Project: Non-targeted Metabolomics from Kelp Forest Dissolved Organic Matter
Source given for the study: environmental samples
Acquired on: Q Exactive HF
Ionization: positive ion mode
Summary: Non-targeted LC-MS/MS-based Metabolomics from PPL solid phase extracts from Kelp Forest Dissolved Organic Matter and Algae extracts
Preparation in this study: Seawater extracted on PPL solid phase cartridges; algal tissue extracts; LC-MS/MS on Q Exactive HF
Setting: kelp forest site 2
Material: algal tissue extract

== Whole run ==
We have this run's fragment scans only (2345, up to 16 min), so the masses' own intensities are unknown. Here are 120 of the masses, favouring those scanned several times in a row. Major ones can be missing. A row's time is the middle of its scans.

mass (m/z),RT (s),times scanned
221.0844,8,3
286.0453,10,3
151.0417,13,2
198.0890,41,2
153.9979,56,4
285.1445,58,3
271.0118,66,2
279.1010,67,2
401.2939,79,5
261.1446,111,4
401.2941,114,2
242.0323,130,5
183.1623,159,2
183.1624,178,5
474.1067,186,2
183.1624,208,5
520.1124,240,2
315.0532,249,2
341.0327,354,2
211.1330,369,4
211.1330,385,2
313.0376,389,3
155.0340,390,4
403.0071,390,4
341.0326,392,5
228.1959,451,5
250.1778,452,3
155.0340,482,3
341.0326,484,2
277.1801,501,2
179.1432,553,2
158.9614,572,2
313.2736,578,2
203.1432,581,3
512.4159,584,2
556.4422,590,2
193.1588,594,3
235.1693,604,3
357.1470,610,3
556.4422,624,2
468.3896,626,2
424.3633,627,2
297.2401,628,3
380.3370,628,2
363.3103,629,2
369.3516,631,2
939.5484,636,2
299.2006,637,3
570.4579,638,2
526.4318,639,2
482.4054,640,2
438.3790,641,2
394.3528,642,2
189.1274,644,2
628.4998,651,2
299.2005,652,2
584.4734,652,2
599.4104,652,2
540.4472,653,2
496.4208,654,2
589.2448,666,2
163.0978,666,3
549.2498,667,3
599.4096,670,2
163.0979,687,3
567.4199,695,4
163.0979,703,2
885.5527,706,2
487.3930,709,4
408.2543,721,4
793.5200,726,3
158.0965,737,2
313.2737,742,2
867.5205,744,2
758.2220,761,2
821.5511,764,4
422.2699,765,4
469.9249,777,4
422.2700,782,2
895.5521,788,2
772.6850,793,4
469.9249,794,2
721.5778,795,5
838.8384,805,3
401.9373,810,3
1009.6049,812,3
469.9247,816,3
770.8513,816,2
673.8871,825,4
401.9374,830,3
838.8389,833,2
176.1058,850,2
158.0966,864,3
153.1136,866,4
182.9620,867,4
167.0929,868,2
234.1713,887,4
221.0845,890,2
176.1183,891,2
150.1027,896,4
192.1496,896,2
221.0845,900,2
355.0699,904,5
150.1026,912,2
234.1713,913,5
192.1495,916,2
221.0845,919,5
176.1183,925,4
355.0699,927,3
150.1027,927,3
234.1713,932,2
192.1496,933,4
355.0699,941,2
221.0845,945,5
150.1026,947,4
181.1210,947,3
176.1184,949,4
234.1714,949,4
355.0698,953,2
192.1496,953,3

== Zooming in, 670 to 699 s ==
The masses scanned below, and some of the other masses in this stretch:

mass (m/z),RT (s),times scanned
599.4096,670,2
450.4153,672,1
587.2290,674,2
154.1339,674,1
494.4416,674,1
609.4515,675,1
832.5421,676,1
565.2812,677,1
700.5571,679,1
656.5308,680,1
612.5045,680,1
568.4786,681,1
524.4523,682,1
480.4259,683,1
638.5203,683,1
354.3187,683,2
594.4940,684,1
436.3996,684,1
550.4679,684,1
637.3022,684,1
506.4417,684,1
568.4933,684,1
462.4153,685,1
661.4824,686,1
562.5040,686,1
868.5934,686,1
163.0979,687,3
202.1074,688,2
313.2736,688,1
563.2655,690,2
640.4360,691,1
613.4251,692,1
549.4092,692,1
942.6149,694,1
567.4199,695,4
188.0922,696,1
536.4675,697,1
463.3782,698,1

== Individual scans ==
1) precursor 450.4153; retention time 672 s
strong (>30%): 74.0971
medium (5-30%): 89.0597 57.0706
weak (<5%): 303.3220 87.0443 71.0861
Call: Fragments with one fitting formula: 89.0597 C4H9O2+, 74.0971 C4H12N+. Formula: undetermined. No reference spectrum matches.

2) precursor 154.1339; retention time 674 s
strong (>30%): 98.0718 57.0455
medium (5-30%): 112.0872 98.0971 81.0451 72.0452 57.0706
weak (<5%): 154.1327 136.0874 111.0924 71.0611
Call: C8H16N3+; most likely C8H15N3 as [M+H]+. No structure assigned. Confidence 0.95.

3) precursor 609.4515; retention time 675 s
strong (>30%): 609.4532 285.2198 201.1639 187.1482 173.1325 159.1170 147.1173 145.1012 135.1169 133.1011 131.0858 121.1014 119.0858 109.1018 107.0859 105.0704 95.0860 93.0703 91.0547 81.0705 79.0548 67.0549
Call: The ion is C39H61O5+. Confidence 0.95.

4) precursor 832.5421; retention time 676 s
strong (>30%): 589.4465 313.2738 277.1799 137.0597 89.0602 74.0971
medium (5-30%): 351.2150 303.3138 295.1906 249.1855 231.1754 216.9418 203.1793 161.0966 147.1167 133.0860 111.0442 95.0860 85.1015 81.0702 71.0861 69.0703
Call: Fragments with one fitting formula: 111.0442 C6H7O2+, 89.0602 C4H9O2+, 85.1015 C6H13+, 74.0971 C4H12N+, 71.0861 C5H11+. Formula: undetermined. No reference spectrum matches.

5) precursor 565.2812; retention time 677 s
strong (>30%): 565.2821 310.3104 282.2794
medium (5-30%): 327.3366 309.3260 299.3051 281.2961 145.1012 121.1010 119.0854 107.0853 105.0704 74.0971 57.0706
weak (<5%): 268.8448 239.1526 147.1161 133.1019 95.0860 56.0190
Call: Fragments with one fitting formula: 145.1012 C11H13+, 105.0704 C8H9+, 74.0971 C4H12N+. Formula: undetermined. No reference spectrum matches.

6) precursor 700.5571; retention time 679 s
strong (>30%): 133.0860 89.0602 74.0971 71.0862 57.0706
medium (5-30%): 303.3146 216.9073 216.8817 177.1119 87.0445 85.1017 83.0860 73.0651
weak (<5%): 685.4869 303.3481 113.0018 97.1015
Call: The ion is C36H78NO11+. Confidence 0.98. Likely class: Organooxygen compounds.

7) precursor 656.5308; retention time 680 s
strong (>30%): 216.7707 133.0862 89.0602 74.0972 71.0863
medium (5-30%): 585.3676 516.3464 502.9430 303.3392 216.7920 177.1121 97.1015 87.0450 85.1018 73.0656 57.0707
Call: The ion is C34H74NO10+. Confidence 1.00. Likely class: Organooxygen compounds.

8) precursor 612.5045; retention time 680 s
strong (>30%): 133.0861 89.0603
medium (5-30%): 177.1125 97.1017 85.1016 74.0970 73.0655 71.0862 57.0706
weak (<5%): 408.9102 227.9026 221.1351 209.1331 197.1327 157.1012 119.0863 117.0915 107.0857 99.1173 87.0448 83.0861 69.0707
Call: The ion is C32H70NO9+. Confidence 0.99. Likely class: Organooxygen compounds.

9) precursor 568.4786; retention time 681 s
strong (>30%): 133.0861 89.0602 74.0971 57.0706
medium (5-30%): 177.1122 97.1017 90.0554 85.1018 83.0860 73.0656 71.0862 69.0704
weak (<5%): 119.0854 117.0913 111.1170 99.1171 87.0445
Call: The ion is C30H66NO8+. Confidence 1.00. Likely class: Organooxygen compounds.

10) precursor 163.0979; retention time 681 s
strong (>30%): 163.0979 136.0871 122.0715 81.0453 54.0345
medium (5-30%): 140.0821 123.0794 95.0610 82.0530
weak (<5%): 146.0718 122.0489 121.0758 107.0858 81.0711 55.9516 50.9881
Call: The ion is C8H11N4+. Confidence 1.00.

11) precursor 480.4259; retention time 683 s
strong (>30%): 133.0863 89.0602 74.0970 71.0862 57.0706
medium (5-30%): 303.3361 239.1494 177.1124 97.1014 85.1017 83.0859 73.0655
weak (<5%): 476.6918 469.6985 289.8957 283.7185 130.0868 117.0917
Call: The ion is C26H58NO6+. Confidence 0.98. Likely class: Organooxygen compounds.

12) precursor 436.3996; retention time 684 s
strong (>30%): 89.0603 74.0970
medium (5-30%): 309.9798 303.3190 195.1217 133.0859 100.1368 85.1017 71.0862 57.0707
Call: The ion is C24H54NO5+. Confidence 0.99. Likely class: Organooxygen compounds.

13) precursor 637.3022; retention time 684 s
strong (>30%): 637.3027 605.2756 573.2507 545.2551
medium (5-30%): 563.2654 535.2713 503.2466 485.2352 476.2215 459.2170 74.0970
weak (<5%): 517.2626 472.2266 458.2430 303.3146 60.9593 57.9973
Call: C37H41N4O6+; most likely C37H40N4O6 as [M+H]+. No structure assigned. Confidence 0.98. Likely class: Tetrapyrroles and derivatives.
Structure candidates for C37H40N4O6 [M+H]+, most likely first: 0.26 C=Cc1c(C)c2cc3nc(c(CC(=O)OC)c4nc(cc5[nH]c(cc1[nH]2)c(C)c5CC)C(C)=C4C(=O)OC)C(=CCC(=O)OC)C3C; 0.03 C=Cc1c(C)c2cc3nc(c(CCC(=O)OC)c4nc(cc5[nH]c(cc1[nH]2)c(C)c5CC)C(C)=C4C(=O)OC)C(CCC(=O)O)=C3C; 0.71 other

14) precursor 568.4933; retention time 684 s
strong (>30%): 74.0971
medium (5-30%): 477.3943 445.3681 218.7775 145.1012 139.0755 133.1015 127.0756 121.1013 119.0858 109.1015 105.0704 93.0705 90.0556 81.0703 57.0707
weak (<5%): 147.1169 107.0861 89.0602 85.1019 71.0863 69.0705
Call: Fragments with one fitting formula: 145.1012 C11H13+, 119.0858 C9H11+, 105.0704 C8H9+, 81.0703 C6H9+, 74.0971 C4H12N+. Candidate ion formulas, none certain: C34H66NO5+ 0.68. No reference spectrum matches.

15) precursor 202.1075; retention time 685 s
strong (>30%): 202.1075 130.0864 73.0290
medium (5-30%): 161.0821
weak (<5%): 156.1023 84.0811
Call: The ion is C9H16NO4+. Confidence 0.99. Likely class: Carboxylic acids and derivatives.

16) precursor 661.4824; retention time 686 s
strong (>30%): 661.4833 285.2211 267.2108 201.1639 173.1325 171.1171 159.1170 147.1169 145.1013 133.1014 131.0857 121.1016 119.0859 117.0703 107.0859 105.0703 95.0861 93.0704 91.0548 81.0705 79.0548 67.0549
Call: Fragments with one fitting formula: 131.0857 C10H11+, 93.0704 C7H9+, 91.0548 C7H7+, 81.0705 C6H9+, 79.0548 C6H7+. Formula: undetermined. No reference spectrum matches.

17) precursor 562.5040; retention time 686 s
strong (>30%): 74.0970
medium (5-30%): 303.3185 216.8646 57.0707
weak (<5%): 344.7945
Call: Fragments with one fitting formula: 74.0970 C4H12N+. Candidate ion formulas, none certain: C32H68NO6+ 0.33. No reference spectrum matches.

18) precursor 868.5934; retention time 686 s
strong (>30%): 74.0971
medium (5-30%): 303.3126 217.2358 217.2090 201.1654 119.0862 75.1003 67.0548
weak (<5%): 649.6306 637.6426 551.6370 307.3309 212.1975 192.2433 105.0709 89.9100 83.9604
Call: Fragments with one fitting formula: 119.0862 C9H11+, 74.0971 C4H12N+, 67.0548 C5H7+. Formula: undetermined. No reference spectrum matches.

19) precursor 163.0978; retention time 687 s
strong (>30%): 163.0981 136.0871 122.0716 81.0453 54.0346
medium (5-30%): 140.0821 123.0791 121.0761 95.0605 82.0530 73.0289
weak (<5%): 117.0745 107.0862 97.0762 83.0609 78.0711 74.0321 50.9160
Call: The ion is C8H11N4+. Confidence 1.00.

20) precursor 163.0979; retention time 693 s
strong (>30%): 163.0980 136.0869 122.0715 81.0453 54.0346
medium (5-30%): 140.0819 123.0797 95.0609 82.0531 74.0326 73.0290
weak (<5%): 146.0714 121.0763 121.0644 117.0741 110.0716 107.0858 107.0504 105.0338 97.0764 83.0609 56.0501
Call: The ion is C8H11N4+. Confidence 1.00.

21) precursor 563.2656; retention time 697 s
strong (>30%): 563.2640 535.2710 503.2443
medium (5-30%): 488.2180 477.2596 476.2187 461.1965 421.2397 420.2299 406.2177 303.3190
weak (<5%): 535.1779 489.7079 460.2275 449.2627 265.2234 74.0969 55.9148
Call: Mass differences fit CO to 535.2710. Tentative composition C34H35N4O4+. Confidence 0.82. Likely class: Tetrapyrroles and derivatives.
Structure candidates for C34H34N4O4 [M+H]+, most likely first: 0.20 C=CC1=C(C)c2cc3[nH]c(cc4nc(cc5[nH]c(cc1n2)c(C)c5CCC(=O)O)C(CCOC=O)=C4C)c(C)c3C=C; 0.80 other

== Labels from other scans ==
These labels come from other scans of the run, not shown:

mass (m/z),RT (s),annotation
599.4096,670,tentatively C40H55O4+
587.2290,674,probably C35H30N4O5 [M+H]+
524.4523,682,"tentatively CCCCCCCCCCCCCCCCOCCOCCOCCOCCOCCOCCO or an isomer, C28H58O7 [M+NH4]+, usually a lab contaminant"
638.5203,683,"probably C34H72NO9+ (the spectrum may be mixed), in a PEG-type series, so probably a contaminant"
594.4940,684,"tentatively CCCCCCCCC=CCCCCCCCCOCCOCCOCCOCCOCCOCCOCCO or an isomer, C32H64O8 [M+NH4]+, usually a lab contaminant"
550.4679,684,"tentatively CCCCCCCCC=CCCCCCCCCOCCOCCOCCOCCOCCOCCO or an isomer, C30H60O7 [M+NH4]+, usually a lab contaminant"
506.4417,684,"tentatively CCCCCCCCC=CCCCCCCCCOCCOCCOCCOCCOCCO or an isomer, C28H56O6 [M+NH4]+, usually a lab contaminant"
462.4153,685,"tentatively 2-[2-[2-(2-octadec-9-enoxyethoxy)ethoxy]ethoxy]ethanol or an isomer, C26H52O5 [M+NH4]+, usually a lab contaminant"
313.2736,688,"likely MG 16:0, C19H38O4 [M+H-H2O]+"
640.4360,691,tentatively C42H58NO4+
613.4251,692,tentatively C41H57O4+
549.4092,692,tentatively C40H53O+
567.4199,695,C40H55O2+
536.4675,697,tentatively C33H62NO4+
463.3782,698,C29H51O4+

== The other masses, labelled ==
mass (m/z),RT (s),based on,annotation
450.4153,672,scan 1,not assigned
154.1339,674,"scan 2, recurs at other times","probably C8H15N3 [M+H]+ (perhaps background, or a peak's tail)"
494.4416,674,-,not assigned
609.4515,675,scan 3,C39H61O5+
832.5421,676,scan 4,not assigned
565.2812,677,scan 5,not assigned
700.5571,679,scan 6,"C36H78NO11+, in a PEG-type series, so probably a contaminant"
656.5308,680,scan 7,"C34H74NO10+, in a PEG-type series, so probably a contaminant"
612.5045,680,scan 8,"C32H70NO9+, in a PEG-type series, so probably a contaminant"
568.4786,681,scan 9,"C30H66NO8+, in a PEG-type series, so probably a contaminant"
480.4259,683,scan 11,"C26H58NO6+, in a PEG-type series, so probably a contaminant"
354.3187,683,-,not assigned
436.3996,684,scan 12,"C24H54NO5+, in a PEG-type series, so probably a contaminant"
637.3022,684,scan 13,probably C37H40N4O6 [M+H]+
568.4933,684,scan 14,not assigned
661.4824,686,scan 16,not assigned
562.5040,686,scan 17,not assigned
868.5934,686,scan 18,not assigned
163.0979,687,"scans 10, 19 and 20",C8H11N4+
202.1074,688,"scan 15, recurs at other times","C9H16NO4+ (perhaps background, or a peak's tail)"
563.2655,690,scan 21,tentatively C34H35N4O4+
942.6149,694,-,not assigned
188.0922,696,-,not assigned